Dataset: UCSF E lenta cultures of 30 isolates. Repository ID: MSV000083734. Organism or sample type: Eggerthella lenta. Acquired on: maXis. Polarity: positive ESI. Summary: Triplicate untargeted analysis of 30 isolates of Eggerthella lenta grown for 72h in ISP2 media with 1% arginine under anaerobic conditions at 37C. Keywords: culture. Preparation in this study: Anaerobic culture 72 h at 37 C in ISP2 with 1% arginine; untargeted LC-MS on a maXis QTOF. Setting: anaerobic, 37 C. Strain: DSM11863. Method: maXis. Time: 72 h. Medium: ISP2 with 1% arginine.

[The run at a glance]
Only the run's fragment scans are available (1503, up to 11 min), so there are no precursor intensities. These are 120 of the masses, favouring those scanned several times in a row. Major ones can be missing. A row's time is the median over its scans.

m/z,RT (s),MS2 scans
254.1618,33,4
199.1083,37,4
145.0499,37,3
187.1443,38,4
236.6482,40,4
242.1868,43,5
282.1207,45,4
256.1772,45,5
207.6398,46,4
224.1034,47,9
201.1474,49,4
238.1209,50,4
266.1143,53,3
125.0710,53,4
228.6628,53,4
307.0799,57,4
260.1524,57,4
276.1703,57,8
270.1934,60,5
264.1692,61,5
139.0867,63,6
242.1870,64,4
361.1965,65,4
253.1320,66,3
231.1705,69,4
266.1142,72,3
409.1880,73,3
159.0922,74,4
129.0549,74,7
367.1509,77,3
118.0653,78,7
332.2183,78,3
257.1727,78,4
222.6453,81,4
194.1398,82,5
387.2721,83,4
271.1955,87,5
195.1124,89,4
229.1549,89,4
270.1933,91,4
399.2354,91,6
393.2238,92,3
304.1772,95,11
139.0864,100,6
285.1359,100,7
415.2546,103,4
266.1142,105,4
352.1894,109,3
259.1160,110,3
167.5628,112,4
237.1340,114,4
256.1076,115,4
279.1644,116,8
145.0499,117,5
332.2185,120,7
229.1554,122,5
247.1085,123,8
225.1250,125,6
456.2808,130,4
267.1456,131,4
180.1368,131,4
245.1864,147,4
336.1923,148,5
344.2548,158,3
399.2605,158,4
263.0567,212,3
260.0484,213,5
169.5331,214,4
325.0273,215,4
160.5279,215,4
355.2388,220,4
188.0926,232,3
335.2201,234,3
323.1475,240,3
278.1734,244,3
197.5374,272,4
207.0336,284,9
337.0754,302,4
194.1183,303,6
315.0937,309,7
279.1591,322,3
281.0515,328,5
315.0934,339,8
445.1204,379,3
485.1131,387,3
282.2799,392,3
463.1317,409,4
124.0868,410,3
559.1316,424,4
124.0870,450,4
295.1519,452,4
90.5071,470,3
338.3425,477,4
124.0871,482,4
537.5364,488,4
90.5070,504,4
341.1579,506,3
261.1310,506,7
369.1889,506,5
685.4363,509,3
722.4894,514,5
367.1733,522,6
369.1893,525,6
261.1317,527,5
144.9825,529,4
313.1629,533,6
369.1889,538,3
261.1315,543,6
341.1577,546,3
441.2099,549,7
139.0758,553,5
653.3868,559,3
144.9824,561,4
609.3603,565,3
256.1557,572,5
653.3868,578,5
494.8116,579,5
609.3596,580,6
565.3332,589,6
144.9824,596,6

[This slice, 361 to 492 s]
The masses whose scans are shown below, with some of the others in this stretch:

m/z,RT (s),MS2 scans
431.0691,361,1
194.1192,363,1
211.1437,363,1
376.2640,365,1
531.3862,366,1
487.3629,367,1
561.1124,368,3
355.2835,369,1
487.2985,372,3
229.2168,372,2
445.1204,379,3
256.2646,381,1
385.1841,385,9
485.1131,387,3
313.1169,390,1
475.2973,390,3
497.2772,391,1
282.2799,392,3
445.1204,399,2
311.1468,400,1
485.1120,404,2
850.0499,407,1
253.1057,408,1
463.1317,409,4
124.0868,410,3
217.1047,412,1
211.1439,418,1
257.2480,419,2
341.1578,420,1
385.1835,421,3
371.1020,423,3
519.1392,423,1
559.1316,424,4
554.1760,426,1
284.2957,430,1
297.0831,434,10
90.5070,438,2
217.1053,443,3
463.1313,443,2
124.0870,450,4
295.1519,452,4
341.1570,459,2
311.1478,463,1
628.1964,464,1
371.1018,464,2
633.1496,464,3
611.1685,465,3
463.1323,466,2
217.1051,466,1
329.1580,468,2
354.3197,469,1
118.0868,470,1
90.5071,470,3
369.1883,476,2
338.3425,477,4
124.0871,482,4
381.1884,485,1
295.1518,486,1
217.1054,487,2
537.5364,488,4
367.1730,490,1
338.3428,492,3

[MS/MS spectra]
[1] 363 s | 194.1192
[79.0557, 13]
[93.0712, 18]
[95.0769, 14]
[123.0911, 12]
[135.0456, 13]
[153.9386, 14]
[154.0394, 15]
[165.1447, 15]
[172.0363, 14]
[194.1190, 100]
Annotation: Best ion formula, uncertain: C11H16NO2+. This scan alone may not settle the call.

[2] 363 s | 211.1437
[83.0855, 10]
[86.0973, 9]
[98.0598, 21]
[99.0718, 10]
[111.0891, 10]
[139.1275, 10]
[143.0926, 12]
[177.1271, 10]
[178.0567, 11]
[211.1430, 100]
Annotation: The ion is C11H19N2O2+. This scan alone may not settle the call.

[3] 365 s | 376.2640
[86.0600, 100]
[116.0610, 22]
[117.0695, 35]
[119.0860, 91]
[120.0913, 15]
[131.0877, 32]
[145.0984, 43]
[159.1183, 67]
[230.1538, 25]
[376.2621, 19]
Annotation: The ion is C26H34NO+. This scan alone may not settle the call.

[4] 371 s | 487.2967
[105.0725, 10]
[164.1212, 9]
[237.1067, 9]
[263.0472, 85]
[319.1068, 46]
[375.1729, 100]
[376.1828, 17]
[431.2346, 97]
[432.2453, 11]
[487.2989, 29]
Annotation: Ion C29H44O4P+, likely [M+H]+ of C29H43O4P; structure open. This scan alone may not settle the call. (p = 0.79).
Ranked candidates for C29H43O4P [M+H]+: CC(C)(C)c1cc2c(c(C(C)(C)C)c1)OP(=O)(O)Oc1c(cc(C(C)(C)C)cc1C(C)(C)C)C2: 32%; other: 68%
Peak formulas, by exact mass: 487.2989: precursor; 432.2453: C25H37O4P+•; 431.2346: C25H36O4P+ (C4H8 lost); 376.1828: C21H29O4P+•; 375.1729: C21H28O4P+; 263.0472: C13H12O4P+

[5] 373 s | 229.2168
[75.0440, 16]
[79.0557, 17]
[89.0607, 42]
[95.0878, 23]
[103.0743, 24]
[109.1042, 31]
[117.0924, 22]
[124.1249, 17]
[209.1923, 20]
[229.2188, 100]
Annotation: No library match. No formula scored well. By mass alone: 89.0607 C4H9O2+, 75.0440 C3H7O2+. Often a marker: 89.0607 (polyethylene glycol unit); isomers are possible.

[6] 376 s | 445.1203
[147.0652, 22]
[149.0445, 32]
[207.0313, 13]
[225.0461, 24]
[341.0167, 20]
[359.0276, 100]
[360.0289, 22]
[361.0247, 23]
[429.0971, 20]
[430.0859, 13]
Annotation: Likely siloxane background ion. (p = 0.74)

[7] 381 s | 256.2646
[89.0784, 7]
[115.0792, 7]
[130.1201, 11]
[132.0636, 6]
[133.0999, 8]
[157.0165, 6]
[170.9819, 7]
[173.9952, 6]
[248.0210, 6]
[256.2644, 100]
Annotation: Best ion formula, uncertain: C16H34NO+. This scan alone may not settle the call.

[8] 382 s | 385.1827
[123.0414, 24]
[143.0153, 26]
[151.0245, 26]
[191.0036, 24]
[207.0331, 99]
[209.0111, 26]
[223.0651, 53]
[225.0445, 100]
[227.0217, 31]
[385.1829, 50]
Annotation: Likely siloxane background ion. This scan alone may not settle the call. (p = 0.93)

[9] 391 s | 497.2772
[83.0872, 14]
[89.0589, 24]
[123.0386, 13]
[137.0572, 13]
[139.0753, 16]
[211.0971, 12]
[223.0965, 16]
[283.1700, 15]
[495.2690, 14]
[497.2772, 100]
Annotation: Best ion formula, uncertain: C28H43NaO4P+. Another ion of the same compound would help confirm this.

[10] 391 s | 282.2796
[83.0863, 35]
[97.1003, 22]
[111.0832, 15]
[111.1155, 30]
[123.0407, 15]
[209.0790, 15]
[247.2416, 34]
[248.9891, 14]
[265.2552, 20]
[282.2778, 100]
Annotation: The ion is C18H36NO+.

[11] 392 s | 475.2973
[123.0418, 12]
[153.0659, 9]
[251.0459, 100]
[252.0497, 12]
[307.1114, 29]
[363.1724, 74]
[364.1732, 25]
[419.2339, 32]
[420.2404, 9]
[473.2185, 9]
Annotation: Best ion formula, uncertain: C28H44O4P+. (p = 0.81). Class: Organic phosphoric acids and derivatives.
Ranked candidates for C28H43O4P [M+H]+: CC(C)(C)CC(C)(C)c1ccc(OP(=O)(O)Oc2ccc(C(C)(C)CC(C)(C)C)cc2)cc1: 15%; bis(4-tert-butylphenyl) 2-ethylhexyl phosphate, CCCCC(CC)COP(=O)(Oc1ccc(C(C)(C)C)cc1)Oc1ccc(C(C)(C)C)cc1: 5%; bis(2,4-ditert-butylphenyl) hydrogen phosphate, CC(C)(C)c1ccc(OP(=O)(O)Oc2ccc(C(C)(C)C)cc2C(C)(C)C)c(C(C)(C)C)c1: 5%; other: 75%
Peak formulas, by exact mass: 419.2339: C24H36O4P+ (C4H8 lost); 363.1724: C20H28O4P+; 307.1114: C16H20O4P+; 251.0459: C12H12O4P+

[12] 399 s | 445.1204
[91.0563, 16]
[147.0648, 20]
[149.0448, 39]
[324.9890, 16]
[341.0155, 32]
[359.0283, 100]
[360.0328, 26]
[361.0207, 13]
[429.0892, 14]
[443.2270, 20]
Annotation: Likely siloxane background ion. (p = 0.53)

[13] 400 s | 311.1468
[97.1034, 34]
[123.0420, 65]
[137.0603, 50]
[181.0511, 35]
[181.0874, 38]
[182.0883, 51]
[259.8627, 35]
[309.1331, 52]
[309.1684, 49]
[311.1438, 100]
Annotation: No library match. No formula scored well.

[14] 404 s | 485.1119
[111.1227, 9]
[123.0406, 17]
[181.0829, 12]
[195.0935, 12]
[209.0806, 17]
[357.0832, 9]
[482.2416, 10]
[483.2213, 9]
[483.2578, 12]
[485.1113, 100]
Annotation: Best ion formula, uncertain: C23H21F3N2NaO3S+. Another ion of the same compound would help confirm this. (p = 0.78)

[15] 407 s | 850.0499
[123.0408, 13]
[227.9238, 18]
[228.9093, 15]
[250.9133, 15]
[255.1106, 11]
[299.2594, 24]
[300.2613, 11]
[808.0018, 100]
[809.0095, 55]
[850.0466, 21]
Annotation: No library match. No formula scored well. Mass differences fit C3H6 to 808.0018.

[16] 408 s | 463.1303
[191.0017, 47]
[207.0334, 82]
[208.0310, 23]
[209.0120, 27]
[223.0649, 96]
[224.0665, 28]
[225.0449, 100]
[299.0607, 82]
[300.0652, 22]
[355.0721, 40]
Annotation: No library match. No formula scored well.

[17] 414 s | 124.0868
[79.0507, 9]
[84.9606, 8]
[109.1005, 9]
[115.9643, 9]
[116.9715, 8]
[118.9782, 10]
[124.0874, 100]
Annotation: Best ion formula, uncertain: C6H10N3+. This scan alone may not settle the call.

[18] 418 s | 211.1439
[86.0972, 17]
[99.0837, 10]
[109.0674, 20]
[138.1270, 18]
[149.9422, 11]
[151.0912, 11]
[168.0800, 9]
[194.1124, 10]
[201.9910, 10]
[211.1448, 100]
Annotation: The ion is C11H19N2O2+. This scan alone may not settle the call.

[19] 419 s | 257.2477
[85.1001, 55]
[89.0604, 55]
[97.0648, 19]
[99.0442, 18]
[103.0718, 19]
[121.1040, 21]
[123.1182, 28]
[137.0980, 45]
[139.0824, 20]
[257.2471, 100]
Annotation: Best ion formula, uncertain: C16H33O2+. Some main peaks are unassigned, so the spectrum may be mixed.

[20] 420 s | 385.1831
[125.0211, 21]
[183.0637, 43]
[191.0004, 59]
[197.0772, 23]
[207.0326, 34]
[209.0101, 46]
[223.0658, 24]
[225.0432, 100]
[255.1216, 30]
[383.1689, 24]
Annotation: Likely siloxane background ion. This scan alone may not settle the call. (p = 0.93)

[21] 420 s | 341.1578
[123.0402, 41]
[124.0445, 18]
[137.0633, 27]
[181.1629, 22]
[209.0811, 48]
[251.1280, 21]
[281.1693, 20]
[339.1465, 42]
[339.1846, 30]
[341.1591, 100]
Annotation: Best ion formula, uncertain: C15H26NaO7+. The call may need more than this one scan. Some main peaks are unassigned, so the spectrum may be mixed.

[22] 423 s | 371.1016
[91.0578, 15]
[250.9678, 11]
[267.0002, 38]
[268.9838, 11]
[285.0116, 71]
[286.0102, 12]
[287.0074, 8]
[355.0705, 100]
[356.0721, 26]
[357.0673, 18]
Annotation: Likely siloxane background ion. (p = 0.95)

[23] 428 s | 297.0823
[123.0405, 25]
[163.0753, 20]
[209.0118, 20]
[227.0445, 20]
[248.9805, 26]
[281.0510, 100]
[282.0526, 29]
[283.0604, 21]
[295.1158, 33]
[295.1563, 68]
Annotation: Likely siloxane background ion. (p = 0.56)

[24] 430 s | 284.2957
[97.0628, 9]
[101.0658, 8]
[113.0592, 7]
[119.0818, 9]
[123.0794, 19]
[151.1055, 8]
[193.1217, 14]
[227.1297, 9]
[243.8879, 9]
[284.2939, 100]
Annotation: Best ion formula, uncertain: C18H38NO+. This scan alone may not settle the call.

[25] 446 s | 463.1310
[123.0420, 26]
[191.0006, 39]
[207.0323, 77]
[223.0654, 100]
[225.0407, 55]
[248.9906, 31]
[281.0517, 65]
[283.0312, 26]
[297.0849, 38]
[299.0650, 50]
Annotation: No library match. No formula scored well.

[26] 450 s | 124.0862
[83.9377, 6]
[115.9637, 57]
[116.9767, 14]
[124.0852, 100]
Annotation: Likely inorganic or metal-containing ion. This scan alone may not settle the call. (p = 0.74)

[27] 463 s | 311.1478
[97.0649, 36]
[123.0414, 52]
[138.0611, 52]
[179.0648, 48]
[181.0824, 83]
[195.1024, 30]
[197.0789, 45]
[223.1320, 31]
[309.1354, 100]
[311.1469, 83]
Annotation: Best ion formula, uncertain: C14H24NaO6+. This scan alone may not settle the call.

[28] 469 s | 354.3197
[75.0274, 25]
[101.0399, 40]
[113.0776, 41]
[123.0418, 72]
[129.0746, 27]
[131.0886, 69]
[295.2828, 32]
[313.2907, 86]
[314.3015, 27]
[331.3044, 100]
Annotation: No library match. No formula scored well.

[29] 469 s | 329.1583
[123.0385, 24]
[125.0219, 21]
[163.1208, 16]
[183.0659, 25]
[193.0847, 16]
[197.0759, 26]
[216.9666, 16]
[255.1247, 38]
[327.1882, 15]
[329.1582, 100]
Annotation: Best ion formula, uncertain: C14H26NaO7+. Another ion of the same compound would help confirm this.

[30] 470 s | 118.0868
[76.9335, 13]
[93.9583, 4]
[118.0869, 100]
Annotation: Best ion formula, uncertain: C5H12NO2+.

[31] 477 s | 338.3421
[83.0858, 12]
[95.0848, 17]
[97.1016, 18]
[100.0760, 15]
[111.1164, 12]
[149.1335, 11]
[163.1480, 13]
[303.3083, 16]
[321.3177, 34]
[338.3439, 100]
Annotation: Probably FA 22:1 amide, C22H43NO, as [M+H]+. (p = 0.74).
Peak formulas, by exact mass: 338.3439: precursor; 321.3177: C22H41O+ (NH3 lost); 163.1480: C12H19+; 149.1335: C11H17+; 111.1164: C8H15+; 100.0760: C5H10NO+; 97.1016: C7H13+; 95.0848: C7H11+; 83.0858: C6H11+

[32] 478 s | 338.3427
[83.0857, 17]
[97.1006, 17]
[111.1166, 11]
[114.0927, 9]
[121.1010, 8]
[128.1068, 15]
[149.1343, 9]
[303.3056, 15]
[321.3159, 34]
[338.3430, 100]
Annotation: Ion C22H44NO+, likely [M+H]+ of C22H43NO; structure open. (p = 0.96). Class: Fatty Acyls.
Peak formulas, by exact mass: 338.3430: precursor; 321.3159: C22H41O+ (NH3 lost); 303.3056: C22H39+ (H2O + NH3 lost); 128.1068: C7H14NO+; 121.1010: C9H13+; 111.1166: C8H15+; 97.1006: C7H13+; 83.0857: C6H11+

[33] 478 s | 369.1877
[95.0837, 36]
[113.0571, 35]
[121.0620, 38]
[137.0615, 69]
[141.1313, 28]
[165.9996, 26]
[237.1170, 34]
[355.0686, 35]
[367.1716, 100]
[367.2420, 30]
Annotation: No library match. No formula scored well.

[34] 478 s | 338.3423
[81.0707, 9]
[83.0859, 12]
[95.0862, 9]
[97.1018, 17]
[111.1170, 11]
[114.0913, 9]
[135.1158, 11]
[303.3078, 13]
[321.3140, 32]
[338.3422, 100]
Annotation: Ion C22H44NO+, likely [M+H]+ of C22H43NO; structure open. (p = 0.97). Class: Fatty Acyls.
Peak formulas, by exact mass: 338.3422: precursor; 321.3140: C22H41O+ (NH3 lost); 114.0913: C6H12NO+; 111.1170: C8H15+; 97.1018: C7H13+; 95.0862: C7H11+; 83.0859: C6H11+; 81.0707: C6H9+

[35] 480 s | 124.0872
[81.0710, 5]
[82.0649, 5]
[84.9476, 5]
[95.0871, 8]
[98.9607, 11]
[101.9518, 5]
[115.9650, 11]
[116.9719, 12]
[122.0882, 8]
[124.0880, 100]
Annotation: Best ion formula, uncertain: C6H10N3+.

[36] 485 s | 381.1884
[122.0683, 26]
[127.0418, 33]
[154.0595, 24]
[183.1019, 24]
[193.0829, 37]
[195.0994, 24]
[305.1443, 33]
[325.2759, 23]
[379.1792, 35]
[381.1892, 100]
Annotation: Best ion formula, uncertain: C18H30NaO7+. The call may need more than this one scan.

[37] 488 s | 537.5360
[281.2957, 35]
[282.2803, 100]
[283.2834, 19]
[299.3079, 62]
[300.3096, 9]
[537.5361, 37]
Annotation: [M+H]+ of C34H68N2O2; a weak lead is N-[2-(hexadecanoylamino)ethyl]hexadecanamide, CCCCCCCCCCCCCCCC(=O)NCCNC(=O)CCCCCCCCCCCCCCC or something close to it. (p = 0.66). Class: Fatty Acyls.
Peak formulas, by exact mass: 537.5361: precursor; 299.3079: C18H39N2O+; 282.2803: C18H36NO+; 281.2957: C18H37N2+

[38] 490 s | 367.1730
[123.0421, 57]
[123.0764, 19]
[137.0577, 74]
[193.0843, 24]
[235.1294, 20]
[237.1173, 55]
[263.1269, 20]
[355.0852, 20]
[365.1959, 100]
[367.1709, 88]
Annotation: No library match. No formula scored well. Mass differences fit C5H8O4 to 235.1294.

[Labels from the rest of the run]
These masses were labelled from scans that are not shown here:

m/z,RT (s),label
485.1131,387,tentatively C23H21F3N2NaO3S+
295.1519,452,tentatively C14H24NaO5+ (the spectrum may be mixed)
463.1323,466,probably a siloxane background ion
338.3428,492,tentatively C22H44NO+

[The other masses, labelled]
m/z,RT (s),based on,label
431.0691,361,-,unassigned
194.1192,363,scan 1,tentatively C11H16NO2+
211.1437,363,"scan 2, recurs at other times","probably C11H19N2O2+ (perhaps background, or a peak's tail)"
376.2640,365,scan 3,probably C26H34NO+
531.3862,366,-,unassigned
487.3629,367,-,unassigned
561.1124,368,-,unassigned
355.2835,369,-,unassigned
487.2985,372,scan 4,probably C29H43O4P [M+H]+
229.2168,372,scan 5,unassigned
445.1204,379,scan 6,probably a siloxane background ion
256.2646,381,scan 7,tentatively C16H34NO+
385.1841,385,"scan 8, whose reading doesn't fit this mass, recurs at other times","unassigned (perhaps background, or a peak's tail)"
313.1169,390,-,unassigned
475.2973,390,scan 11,tentatively C28H44O4P+
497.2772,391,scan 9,tentatively C28H43NaO4P+
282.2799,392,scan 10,probably C18H36NO+
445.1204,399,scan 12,probably a siloxane background ion
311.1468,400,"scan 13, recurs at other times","unassigned (perhaps background, or a peak's tail)"
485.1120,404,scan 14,tentatively C23H21F3N2NaO3S+
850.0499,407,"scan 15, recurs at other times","unassigned (perhaps background, or a peak's tail)"
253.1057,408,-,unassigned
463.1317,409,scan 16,unassigned
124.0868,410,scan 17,tentatively C6H10N3+
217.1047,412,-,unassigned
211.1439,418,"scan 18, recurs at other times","probably C11H19N2O2+ (perhaps background, or a peak's tail)"
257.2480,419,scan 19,tentatively C16H33O2+ (the spectrum may be mixed)
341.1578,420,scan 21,tentatively C15H26NaO7+ (the spectrum may be mixed)
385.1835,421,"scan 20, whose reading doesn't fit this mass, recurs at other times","unassigned (perhaps background, or a peak's tail)"
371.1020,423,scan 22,probably a siloxane background ion
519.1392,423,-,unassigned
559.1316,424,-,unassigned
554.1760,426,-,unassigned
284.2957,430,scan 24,tentatively C18H38NO+
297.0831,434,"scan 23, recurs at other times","probably a siloxane background ion (perhaps background, or a peak's tail)"
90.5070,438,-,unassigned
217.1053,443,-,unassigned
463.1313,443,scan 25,unassigned
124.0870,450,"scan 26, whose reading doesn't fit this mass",unassigned
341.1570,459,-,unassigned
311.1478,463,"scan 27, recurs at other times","tentatively C14H24NaO6+ (perhaps background, or a peak's tail)"
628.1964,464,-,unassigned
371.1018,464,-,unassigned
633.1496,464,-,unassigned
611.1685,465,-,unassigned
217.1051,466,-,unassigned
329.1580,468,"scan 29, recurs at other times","tentatively C14H26NaO7+ (perhaps background, or a peak's tail)"
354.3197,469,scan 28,unassigned
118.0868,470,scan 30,tentatively C5H12NO2+
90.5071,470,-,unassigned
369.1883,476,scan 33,unassigned
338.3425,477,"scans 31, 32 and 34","likely FA 22:1 amide, C22H43NO [M+H]+, usually a lab contaminant"
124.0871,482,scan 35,tentatively C6H10N3+
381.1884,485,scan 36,tentatively C18H30NaO7+
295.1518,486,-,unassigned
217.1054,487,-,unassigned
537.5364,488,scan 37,"tentatively N-[2-(hexadecanoylamino)ethyl]hexadecanamide or an isomer, C34H68N2O2 [M+H]+, usually a lab contaminant"
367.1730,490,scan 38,unassigned